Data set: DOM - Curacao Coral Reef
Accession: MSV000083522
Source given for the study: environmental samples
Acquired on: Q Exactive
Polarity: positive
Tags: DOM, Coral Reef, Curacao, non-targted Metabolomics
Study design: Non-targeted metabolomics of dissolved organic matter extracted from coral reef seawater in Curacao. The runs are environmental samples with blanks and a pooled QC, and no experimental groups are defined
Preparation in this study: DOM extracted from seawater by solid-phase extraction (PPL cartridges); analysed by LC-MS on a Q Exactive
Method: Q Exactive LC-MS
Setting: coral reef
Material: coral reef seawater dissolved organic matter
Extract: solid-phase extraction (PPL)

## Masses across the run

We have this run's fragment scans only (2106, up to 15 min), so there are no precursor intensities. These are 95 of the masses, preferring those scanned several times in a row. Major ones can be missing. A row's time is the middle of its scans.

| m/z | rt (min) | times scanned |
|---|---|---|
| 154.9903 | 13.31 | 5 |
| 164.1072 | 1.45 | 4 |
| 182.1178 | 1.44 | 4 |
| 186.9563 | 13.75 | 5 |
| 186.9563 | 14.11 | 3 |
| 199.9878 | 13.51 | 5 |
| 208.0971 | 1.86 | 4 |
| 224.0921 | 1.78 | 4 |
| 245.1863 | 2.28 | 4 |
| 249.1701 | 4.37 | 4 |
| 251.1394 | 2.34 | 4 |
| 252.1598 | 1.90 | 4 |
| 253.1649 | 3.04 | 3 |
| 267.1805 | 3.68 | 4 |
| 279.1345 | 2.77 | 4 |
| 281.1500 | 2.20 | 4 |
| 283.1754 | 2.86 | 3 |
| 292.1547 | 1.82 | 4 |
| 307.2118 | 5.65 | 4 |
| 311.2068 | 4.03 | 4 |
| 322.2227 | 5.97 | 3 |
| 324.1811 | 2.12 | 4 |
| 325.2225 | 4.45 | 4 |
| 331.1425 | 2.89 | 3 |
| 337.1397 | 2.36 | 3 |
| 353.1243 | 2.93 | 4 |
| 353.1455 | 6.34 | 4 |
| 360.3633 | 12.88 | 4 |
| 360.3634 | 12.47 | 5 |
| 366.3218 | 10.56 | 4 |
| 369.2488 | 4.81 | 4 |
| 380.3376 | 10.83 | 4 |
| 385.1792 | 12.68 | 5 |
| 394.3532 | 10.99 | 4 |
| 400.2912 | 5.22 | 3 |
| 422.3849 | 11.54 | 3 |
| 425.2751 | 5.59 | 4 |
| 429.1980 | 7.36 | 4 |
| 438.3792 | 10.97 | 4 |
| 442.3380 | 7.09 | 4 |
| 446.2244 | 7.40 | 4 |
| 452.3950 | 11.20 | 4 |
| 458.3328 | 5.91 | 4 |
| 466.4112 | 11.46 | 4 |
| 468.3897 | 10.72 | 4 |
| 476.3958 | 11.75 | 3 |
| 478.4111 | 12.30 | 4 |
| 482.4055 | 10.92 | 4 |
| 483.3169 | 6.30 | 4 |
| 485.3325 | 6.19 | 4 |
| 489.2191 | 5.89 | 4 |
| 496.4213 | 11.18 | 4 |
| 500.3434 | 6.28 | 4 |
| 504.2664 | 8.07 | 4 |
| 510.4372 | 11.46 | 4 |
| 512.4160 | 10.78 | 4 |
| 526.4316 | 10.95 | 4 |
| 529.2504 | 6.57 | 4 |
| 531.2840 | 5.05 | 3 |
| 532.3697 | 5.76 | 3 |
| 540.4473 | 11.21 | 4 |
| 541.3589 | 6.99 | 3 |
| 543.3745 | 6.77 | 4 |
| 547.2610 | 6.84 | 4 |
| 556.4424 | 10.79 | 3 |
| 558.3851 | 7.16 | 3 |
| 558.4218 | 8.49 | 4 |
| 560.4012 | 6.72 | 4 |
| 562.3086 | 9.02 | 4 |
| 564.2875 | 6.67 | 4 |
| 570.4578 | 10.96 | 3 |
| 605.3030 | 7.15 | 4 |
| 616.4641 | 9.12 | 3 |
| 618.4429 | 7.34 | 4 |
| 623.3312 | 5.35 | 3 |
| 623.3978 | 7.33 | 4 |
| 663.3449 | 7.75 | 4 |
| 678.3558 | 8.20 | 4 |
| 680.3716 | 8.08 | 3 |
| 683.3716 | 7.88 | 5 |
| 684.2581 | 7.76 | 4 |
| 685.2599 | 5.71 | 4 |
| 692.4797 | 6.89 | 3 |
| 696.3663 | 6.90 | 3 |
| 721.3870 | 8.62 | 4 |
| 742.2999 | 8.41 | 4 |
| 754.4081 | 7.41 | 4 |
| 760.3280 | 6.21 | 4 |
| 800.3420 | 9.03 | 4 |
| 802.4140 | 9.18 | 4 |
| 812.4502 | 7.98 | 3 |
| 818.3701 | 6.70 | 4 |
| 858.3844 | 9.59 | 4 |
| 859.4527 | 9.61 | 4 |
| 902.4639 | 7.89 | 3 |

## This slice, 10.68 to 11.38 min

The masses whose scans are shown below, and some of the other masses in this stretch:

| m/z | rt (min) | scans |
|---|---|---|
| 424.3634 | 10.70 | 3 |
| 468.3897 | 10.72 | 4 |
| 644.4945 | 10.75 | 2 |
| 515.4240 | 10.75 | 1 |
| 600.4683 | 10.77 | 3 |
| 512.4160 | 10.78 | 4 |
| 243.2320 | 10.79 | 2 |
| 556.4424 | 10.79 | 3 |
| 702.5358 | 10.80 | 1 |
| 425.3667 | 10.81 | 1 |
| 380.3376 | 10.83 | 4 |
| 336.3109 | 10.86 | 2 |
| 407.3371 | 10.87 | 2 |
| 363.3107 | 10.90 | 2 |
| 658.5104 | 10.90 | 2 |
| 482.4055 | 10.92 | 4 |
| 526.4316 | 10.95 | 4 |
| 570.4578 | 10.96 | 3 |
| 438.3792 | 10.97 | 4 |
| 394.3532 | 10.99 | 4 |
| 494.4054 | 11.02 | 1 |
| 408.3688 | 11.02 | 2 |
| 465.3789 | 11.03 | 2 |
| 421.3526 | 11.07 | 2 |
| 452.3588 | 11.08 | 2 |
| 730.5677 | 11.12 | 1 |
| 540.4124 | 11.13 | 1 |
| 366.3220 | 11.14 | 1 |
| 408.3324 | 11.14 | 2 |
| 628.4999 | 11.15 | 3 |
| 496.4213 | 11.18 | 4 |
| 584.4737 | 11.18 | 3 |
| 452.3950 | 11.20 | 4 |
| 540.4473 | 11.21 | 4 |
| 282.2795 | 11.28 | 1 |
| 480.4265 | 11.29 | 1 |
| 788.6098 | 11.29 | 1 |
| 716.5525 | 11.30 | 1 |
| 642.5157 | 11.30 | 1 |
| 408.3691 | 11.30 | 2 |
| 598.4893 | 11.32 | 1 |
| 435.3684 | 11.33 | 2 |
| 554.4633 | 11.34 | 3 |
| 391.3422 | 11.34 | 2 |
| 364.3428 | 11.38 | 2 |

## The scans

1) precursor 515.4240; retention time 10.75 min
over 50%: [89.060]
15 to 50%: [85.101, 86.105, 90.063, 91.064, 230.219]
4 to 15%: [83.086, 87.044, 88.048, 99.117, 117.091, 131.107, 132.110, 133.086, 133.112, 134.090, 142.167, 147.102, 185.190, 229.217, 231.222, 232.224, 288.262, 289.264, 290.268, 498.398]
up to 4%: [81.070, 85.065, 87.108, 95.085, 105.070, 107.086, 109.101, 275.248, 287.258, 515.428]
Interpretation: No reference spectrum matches. No formula scored well. Small ions: 133.086 C6H13O3+, 131.107 C7H15O2+, 99.117 C7H15+, 89.060 C4H9O2+, 87.044 C4H7O2+, 85.101 C6H13+, 83.086 C6H11+. Possible markers: 89.060 (polyethylene glycol unit).

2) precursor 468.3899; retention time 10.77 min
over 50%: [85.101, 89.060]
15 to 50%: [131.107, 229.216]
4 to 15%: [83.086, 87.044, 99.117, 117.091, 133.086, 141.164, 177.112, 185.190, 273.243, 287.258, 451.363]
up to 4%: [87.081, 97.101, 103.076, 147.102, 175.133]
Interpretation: Ion C24H54NO7+, likely [M+NH4]+ of C24H50O7; structure open. (p = 0.99).
Peak assignments:
  451.363: C24H51O7+
  229.216: C14H29O2+
  185.190: C12H25O+
  141.164: C10H21+
  131.107: C7H15O2+
  117.091: C6H13O2+
  99.117: C7H15+
  87.044: C4H7O2+
  85.101: C6H13+
  83.086: C6H11+

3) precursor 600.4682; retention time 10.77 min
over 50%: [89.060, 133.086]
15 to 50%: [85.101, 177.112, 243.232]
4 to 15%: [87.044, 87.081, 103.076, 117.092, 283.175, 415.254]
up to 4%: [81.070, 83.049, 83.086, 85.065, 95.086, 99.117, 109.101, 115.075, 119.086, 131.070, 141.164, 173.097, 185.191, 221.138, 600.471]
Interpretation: Ion C30H66NO10+, likely [M+NH4]+ of C30H62O10; structure open. (p = 0.94).
Chance of each structure for C30H62O10 [M+NH4]+:
  CCCCCCCCCCOCC(C)OCC(C)OCCOCCOCCOCCOCCOCCOCCO (51%)
  Polidocanol, CCCCCCCCCCCCOCCOCCOCCOCCOCCOCCOCCOCCOCCO (3%)
  not listed (46%)
Peak assignments:
  600.471: C30H66NO10+ precursor
  415.254: C18H39O10+
  283.175: C12H27O7+
  243.232: C15H31O2+
  177.112: C8H17O4+
  133.086: C6H13O3+
  117.092: C6H13O2+
  103.076: C5H11O2+
  89.060: C4H9O2+
  87.081: C5H11O+
  87.044: C4H7O2+
  85.101: C6H13+

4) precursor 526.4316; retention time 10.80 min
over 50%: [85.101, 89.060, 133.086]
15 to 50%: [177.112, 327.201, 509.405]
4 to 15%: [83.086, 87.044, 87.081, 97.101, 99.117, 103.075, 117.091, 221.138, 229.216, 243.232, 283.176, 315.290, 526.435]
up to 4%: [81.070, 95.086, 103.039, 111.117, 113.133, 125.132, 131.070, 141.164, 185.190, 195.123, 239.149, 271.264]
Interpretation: Ion C27H60NO8+, likely [M+NH4]+ of C27H56O8; structure open. (p = 0.93). Likely class: Organooxygen compounds.
Chance of each structure for C27H56O8 [M+NH4]+:
  CCCCCCCCCCCCCOCCOCCOCCOCCOCCOCCOCCO (19%)
  CCCCCCCCCCCC(C)OCCOCCOCCOCCOCCOCCOCCO (in silico) (10%)
  not listed (71%)
Peak assignments:
  526.435: C27H60NO8+ precursor
  509.405: C27H57O8+
  327.201: C14H31O8+
  283.176: C12H27O7+
  243.232: C15H31O2+
  229.216: C14H29O2+
  117.091: C6H13O2+
  103.075: C5H11O2+
  99.117: C7H15+
  97.101: C7H13+
  87.081: C5H11O+
  87.044: C4H7O2+
  85.101: C6H13+
  83.086: C6H11+

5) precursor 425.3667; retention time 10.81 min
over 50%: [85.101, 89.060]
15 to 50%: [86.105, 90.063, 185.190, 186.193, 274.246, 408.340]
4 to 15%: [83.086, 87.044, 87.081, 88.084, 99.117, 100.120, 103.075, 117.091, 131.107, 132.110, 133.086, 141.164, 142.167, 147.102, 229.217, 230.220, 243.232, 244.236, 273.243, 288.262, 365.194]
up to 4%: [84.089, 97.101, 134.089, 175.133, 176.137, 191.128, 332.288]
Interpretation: Tentatively Laureth-5, CCCCCCCCCCCCOCCOCCOCCOCCOCCO or a related isomer (C22H46O6, [M+NH4]+). The selected precursor is its M+1 isotope peak. (p = 0.66)

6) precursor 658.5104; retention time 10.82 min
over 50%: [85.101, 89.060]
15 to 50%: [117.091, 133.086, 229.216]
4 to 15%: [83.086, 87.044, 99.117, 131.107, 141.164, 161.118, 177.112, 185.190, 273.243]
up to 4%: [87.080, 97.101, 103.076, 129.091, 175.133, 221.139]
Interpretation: Ion C33H72NO11+, likely [M+NH4]+ of C33H68O11; structure open. (p = 0.96).
Chance of each structure for C33H68O11 [M+NH4]+:
  CCCCCCCCCCOCC(C)OCC(C)OCC(C)OCCOCCOCCOCCOCCOCCOCCO (47%)
  C13-Alcohol-10-ethoxylate, CCCCCCCCCCCCCOCCOCCOCCOCCOCCOCCOCCOCCOCCOCCO (3%)
  not listed (50%)
Peak assignments:
  273.243: C16H33O3+
  229.216: C14H29O2+
  185.190: C12H25O+
  177.112: C8H17O4+
  161.118: C8H17O3+
  141.164: C10H21+
  133.086: C6H13O3+
  131.107: C7H15O2+
  117.091: C6H13O2+
  99.117: C7H15+
  89.060: C4H9O2+
  87.044: C4H7O2+
  85.101: C6H13+
  83.086: C6H11+

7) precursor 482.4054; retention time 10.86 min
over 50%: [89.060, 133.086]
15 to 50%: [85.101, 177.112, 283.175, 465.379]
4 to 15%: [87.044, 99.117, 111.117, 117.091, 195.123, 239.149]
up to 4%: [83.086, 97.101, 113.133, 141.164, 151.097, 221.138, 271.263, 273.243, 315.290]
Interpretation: Ion C25H56NO7+, likely [M+NH4]+ of C25H52O7; structure open. (p = 0.99).
Peak assignments:
  465.379: C25H53O7+
  283.175: C12H27O7+
  239.149: C10H23O6+
  195.123: C8H19O5+
  117.091: C6H13O2+
  111.117: C8H15+
  99.117: C7H15+
  87.044: C4H7O2+
  85.101: C6H13+

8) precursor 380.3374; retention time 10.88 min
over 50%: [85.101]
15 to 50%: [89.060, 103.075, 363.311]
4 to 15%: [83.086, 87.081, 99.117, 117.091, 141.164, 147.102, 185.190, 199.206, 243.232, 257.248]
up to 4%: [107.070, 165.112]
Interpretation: Ion C20H46NO5+, likely [M+NH4]+ of C20H42O5; structure open. (p = 0.96).
Chance of each structure for C20H42O5 [M+NH4]+:
  3,6,9,12-Tetraoxatetracosan-1-ol, CCCCCCCCCCCCOCCOCCOCCOCCO (9%)
  CCCCCCCCCCOCCCOCCCOCCOCCO (in silico) (5%)
  CCCCCCCCCCOCC(C)OCC(C)OCCOCCO (in silico) (5%)
  not listed (81%)
Peak assignments:
  363.311: C20H43O5+
  199.206: C13H27O+
  185.190: C12H25O+
  147.102: C7H15O3+
  141.164: C10H21+
  117.091: C6H13O2+
  103.075: C5H11O2+
  99.117: C7H15+
  87.081: C5H11O+
  85.101: C6H13+
  83.086: C6H11+

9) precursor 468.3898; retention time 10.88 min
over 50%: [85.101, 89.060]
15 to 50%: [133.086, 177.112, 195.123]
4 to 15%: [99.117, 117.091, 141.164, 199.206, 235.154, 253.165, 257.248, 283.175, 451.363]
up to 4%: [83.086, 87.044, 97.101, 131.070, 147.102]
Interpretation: Ion C24H54NO7+, likely [M+NH4]+ of C24H50O7; structure open. (p = 0.99). Likely class: Organooxygen compounds.
Chance of each structure for C24H50O7 [M+NH4]+:
  CCCCCCCCCCOCC(C)OCC(C)OCCOCCOCCOCCO (in silico) (15%)
  not listed (85%)
Peak assignments:
  451.363: C24H51O7+
  283.175: C12H27O7+
  257.248: C16H33O2+
  253.165: C11H25O6+
  235.154: C11H23O5+
  199.206: C13H27O+
  195.123: C8H19O5+
  141.164: C10H21+
  117.091: C6H13O2+
  99.117: C7H15+
  85.101: C6H13+

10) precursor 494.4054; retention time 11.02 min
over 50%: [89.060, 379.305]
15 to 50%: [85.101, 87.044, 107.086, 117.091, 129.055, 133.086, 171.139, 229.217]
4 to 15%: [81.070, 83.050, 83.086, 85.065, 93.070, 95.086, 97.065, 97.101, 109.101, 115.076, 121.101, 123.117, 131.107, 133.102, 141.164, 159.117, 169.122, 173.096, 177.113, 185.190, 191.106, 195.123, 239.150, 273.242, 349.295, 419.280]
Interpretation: Best ion formula, uncertain: C26H56NO7+. (p = 0.57).
Peak assignments:
  379.305: C20H43O6+
  349.295: C19H41O5+
  273.242: C16H33O3+
  239.150: C10H23O6+
  229.217: C14H29O2+
  195.123: C8H19O5+
  191.106: C12H15O2+
  185.190: C12H25O+
  173.096: C12H13O+
  171.139: C10H19O2+
  169.122: C10H17O2+
  159.117: C12H15+
  141.164: C10H21+
  133.102: C10H13+
  131.107: C7H15O2+
  129.055: C6H9O3+
  123.117: C9H15+
  121.101: C9H13+
  117.091: C6H13O2+
  115.076: C6H11O2+
  109.101: C8H13+
  107.086: C8H11+
  97.101: C7H13+
  97.065: C6H9O+
  95.086: C7H11+
  93.070: C7H9+
  87.044: C4H7O2+
  85.101: C6H13+
  85.065: C5H9O+
  83.086: C6H11+
  83.050: C5H7O+
  81.070: C6H9+

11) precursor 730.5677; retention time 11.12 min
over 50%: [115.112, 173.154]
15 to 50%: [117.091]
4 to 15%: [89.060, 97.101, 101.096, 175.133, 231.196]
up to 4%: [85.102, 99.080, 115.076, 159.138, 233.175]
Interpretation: Ion C37H80NO12+, likely [M+NH4]+ of C37H76O12; structure open. (p = 0.91).
Chance of each structure for C37H76O12 [M+NH4]+:
  CCCCOCC(C)OCC(C)OCC(C)OCC(C)OCC(C)OCC(C)OCC(C)OCC(C)OCC(C)OCC(C)OCC(C)O (38%)
  CCCCOC(C)COC(C)COC(C)COC(C)COC(C)COC(C)COC(C)COC(C)COC(C)COC(C)COC(C)CO (13%)
  CCCCOCCCOCCCOCCCOCCCOCCCOCCCOCCCOCCCOCCCOCCCOCCCO (3%)
  not listed (46%)
Peak assignments:
  231.196: C13H27O3+
  175.133: C9H19O3+
  173.154: C10H21O2+
  117.091: C6H13O2+
  115.112: C7H15O+
  101.096: C6H13O+
  97.101: C7H13+
  89.060: C4H9O2+

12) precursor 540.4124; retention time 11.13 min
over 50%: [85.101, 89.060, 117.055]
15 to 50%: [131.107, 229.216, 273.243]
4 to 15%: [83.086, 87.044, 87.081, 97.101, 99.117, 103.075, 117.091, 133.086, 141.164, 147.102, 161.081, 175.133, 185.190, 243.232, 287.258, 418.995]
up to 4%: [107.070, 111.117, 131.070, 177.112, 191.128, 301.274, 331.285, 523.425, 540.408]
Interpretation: Tentatively CCCCCCCCCCCCOCCOCCOCCOCCOCCOCCOCC(=O)OC or a related isomer (C27H54O9, [M+NH4]+). (p = 0.50).
Chance of each structure for C27H54O9 [M+NH4]+:
  CCCCCCCCCCCCOCCOCCOCCOCCOCCOCCOCC(=O)OC (41%)
  CCCCCCCCCCOCCOCCOCCOCCOCCOCCOCCC(=O)OCC (4%)
  not listed (55%)
Peak assignments:
  540.408: C27H58NO9+ precursor
  287.258: C17H35O3+
  273.243: C16H33O3+
  243.232: C15H31O2+
  229.216: C14H29O2+
  185.190: C12H25O+
  175.133: C9H19O3+
  161.081: C7H13O4+
  147.102: C7H15O3+
  141.164: C10H21+
  133.086: C6H13O3+
  131.107: C7H15O2+
  117.091: C6H13O2+
  117.055: C5H9O3+
  103.075: C5H11O2+
  99.117: C7H15+
  97.101: C7H13+
  89.060: C4H9O2+
  87.081: C5H11O+
  87.044: C4H7O2+
  85.101: C6H13+
  83.086: C6H11+

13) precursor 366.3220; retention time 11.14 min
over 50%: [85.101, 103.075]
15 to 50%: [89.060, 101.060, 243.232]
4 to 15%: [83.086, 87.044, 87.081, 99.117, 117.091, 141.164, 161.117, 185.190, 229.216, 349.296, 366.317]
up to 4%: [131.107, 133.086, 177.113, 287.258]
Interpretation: Ion C19H44NO5+, likely [M+NH4]+ of C19H40O5; structure open. (p = 0.99).
Peak assignments:
  349.296: C19H41O5+
  185.190: C12H25O+
  161.117: C8H17O3+
  141.164: C10H21+
  117.091: C6H13O2+
  103.075: C5H11O2+
  101.060: C5H9O2+
  99.117: C7H15+
  87.081: C5H11O+
  87.044: C4H7O2+
  85.101: C6H13+
  83.086: C6H11+

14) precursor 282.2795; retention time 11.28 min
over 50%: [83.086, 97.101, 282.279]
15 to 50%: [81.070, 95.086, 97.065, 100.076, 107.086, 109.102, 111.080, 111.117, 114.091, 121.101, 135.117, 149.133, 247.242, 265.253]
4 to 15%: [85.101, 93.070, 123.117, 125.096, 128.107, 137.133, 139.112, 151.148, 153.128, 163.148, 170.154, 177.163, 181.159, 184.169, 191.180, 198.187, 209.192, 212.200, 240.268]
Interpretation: FA 18:1 amide, C18H35NO, [M+H]+ (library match).
Peak assignments:
  282.279: C18H36NO+ precursor
  265.253: C18H33O+
  247.242: C18H31+
  184.169: C11H22NO+
  181.159: C12H21O+
  170.154: C10H20NO+
  153.128: C10H17O+
  151.148: C11H19+
  149.133: C11H17+
  139.112: C9H15O+
  137.133: C10H17+
  135.117: C10H15+
  128.107: C7H14NO+
  125.096: C8H13O+
  123.117: C9H15+
  121.101: C9H13+
  114.091: C6H12NO+
  111.117: C8H15+
  111.080: C7H11O+
  109.102: C8H13+
  107.086: C8H11+
  100.076: C5H10NO+
  97.101: C7H13+
  97.065: C6H9O+
  95.086: C7H11+
  93.070: C7H9+
  85.101: C6H13+
  83.086: C6H11+
  81.070: C6H9+

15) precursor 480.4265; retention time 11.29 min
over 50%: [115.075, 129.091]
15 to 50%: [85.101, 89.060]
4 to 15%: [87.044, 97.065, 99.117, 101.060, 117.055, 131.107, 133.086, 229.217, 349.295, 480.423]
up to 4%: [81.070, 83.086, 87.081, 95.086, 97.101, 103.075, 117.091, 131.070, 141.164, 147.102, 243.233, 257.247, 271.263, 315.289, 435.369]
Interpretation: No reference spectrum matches. No formula scored well. Small ions: 133.086 C6H13O3+, 131.107 C7H15O2+, 129.091 C7H13O2+, 115.075 C6H11O2+, 101.060 C5H9O2+, 97.065 C6H9O+, 89.060 C4H9O2+, 87.044 C4H7O2+, 85.101 C6H13+. Possible markers: 89.060 (polyethylene glycol unit).

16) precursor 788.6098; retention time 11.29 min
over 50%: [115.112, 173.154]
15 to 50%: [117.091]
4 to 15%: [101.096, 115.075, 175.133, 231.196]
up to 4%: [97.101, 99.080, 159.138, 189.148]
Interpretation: Ion C40H86NO13+, likely [M+NH4]+ of C40H82O13; structure open. (p = 0.88).
Chance of each structure for C40H82O13 [M+NH4]+:
  CCCCOCC(C)OCC(C)OCC(C)OCC(C)OCC(C)OCC(C)OCC(C)OCC(C)OCC(C)OCC(C)OCC(C)OCC(C)O (49%)
  CCCCOC(C)COC(C)COC(C)COC(C)COC(C)COC(C)COC(C)COC(C)COC(C)COC(C)COC(C)COC(C)CO (15%)
  not listed (36%)
Peak assignments:
  231.196: C13H27O3+
  175.133: C9H19O3+
  173.154: C10H21O2+
  117.091: C6H13O2+
  115.112: C7H15O+
  115.075: C6H11O2+
  101.096: C6H13O+

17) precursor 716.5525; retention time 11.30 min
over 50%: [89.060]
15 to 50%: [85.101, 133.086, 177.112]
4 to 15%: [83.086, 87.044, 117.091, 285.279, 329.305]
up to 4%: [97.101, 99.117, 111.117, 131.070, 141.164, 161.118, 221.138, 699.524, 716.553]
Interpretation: Tentatively CCCCCCCCCCCCCCOCCOCCOCCOCCOCCOCCOCCOCCOCCOCCOCCO or a related isomer (C36H74O12, [M+NH4]+). (p = 0.69).
Peak assignments:
  716.553: C36H78NO12+ precursor
  329.305: C20H41O3+
  285.279: C18H37O2+
  177.112: C8H17O4+
  133.086: C6H13O3+
  117.091: C6H13O2+
  89.060: C4H9O2+
  87.044: C4H7O2+
  85.101: C6H13+
  83.086: C6H11+

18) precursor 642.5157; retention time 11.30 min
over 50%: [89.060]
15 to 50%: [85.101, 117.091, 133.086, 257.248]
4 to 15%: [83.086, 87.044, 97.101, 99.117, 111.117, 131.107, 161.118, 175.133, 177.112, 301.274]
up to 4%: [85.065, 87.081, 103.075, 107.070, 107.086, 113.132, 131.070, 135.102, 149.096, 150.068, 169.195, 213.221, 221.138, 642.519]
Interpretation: Ion C33H72NO10+, likely [M+NH4]+ of C33H68O10; structure open. (p = 0.99).
Chance of each structure for C33H68O10 [M+NH4]+:
  CCCCCCCCCCCCOCCOCCOCCOCCOCCOCCOCCOCCOCCOC(C)C (17%)
  not listed (83%)
Peak assignments:
  642.519: C33H72NO10+ precursor
  301.274: C18H37O3+
  257.248: C16H33O2+
  177.112: C8H17O4+
  175.133: C9H19O3+
  161.118: C8H17O3+
  133.086: C6H13O3+
  131.107: C7H15O2+
  117.091: C6H13O2+
  111.117: C8H15+
  99.117: C7H15+
  97.101: C7H13+
  89.060: C4H9O2+
  87.044: C4H7O2+
  85.101: C6H13+
  83.086: C6H11+

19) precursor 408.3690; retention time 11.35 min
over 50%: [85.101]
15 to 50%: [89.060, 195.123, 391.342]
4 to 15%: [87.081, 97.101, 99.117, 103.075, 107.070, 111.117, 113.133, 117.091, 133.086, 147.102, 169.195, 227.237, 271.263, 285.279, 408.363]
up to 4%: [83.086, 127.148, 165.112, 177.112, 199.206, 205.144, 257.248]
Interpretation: Ion C22H50NO5+, likely [M+NH4]+ of C22H46O5; structure open. (p = 0.95).
Chance of each structure for C22H46O5 [M+NH4]+:
  CCCCCCCCCCOCC(C)OCC(C)OCC(C)OCC(C)O (25%)
  2-[2-[2-(2-tetradecoxyethoxy)ethoxy]ethoxy]ethanol, CCCCCCCCCCCCCCOCCOCCOCCOCCO (14%)
  1-[2-[2-[2-(2-butoxyethoxy)ethoxy]ethoxy]ethoxy]decane, CCCCCCCCCCOCCOCCOCCOCCOCCCC (10%)
  not listed (51%)
Peak assignments:
  391.342: C22H47O5+
  195.123: C8H19O5+
  169.195: C12H25+
  147.102: C7H15O3+
  117.091: C6H13O2+
  113.133: C8H17+
  111.117: C8H15+
  107.070: C4H11O3+
  103.075: C5H11O2+
  99.117: C7H15+
  97.101: C7H13+
  87.081: C5H11O+
  85.101: C6H13+

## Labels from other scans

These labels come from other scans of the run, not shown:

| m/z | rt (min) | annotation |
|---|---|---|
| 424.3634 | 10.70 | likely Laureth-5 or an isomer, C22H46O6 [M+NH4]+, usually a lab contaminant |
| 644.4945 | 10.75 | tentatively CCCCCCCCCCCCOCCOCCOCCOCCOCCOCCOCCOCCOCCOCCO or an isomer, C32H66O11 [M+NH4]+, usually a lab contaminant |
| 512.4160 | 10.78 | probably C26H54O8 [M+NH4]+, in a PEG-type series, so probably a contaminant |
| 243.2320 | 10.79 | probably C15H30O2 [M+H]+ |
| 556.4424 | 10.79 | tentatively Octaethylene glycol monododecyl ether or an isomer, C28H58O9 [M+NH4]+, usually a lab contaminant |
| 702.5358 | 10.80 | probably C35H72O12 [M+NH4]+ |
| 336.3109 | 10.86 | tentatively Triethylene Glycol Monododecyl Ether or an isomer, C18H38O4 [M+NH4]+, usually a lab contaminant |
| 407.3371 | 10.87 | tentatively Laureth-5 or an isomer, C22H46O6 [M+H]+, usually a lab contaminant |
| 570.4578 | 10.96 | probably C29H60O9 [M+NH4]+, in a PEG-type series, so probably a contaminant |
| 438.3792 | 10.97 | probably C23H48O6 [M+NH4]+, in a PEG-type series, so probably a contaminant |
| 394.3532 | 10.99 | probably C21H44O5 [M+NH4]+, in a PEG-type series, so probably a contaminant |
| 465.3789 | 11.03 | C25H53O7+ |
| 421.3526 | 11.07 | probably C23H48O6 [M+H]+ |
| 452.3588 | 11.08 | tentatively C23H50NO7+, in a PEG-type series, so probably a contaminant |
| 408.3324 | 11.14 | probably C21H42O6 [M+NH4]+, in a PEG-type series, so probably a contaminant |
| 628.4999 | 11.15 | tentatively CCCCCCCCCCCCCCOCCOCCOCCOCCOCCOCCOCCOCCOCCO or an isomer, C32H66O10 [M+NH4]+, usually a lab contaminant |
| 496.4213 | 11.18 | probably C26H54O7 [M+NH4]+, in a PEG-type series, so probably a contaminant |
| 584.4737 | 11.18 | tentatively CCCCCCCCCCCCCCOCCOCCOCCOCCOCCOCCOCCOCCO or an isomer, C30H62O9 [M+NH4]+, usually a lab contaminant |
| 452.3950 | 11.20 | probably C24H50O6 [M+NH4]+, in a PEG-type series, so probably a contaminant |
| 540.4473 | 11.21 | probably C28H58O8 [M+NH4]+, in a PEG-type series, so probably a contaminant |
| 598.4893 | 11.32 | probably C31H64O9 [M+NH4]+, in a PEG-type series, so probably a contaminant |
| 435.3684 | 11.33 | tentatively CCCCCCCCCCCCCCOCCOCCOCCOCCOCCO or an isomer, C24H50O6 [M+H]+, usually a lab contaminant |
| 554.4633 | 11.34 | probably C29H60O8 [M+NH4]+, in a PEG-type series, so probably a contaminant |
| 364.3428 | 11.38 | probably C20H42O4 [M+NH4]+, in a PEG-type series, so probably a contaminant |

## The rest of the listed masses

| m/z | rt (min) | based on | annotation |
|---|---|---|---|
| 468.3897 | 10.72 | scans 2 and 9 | probably C24H50O7 [M+NH4]+, in a PEG-type series, so probably a contaminant |
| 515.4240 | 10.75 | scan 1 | not assigned |
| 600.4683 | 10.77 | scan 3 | probably C30H62O10 [M+NH4]+, in a PEG-type series, so probably a contaminant |
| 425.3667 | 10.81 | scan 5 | perhaps an isotope peak of C22H50NO6+ |
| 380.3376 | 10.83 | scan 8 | probably C20H42O5 [M+NH4]+, in a PEG-type series, so probably a contaminant |
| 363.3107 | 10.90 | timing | probably [M+H]+ of the molecule that gives 380.3376 (C20H42O5), in a PEG-type series, so probably a contaminant |
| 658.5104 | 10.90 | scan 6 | probably C33H68O11 [M+NH4]+ |
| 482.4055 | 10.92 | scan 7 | probably C25H52O7 [M+NH4]+, in a PEG-type series, so probably a contaminant |
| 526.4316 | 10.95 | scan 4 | probably C27H56O8 [M+NH4]+, in a PEG-type series, so probably a contaminant |
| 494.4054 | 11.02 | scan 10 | tentatively C26H56NO7+ |
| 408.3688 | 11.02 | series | likely an ethoxylated polymer, in a series 44.026 Da apart in neutral mass |
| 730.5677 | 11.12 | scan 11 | probably C37H76O12 [M+NH4]+ |
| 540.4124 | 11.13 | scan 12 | tentatively CCCCCCCCCCCCOCCOCCOCCOCCOCCOCCOCC(=O)OC or an isomer, C27H54O9 [M+NH4]+, usually a lab contaminant |
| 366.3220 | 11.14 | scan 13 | probably C19H40O5 [M+NH4]+, in a PEG-type series, so probably a contaminant |
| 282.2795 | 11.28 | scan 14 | putatively FA 18:1 amide, C18H35NO [M+H]+, usually a lab contaminant |
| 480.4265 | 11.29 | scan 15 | not assigned |
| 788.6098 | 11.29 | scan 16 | probably C40H82O13 [M+NH4]+ |
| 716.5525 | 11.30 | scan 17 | tentatively CCCCCCCCCCCCCCOCCOCCOCCOCCOCCOCCOCCOCCOCCOCCOCCO or an isomer, C36H74O12 [M+NH4]+, usually a lab contaminant |
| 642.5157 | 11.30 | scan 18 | probably C33H68O10 [M+NH4]+, in a PEG-type series, so probably a contaminant |
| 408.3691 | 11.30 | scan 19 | probably C22H46O5 [M+NH4]+, in a PEG-type series, so probably a contaminant |
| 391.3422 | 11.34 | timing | probably [M+H]+ of the molecule that gives 408.3691 (C22H46O5), in a PEG-type series, so probably a contaminant |

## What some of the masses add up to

- At 10.83 min, 2 masses probably come from one molecule, C20H42O5, in a PEG-type series, so probably a contaminant: 380.3376 [M+NH4]+ and 363.3107 [M+H]+.
- At 11.30 min, 2 masses probably come from one molecule, C22H46O5, in a PEG-type series, so probably a contaminant: 408.3691 [M+NH4]+ and 391.3422 [M+H]+.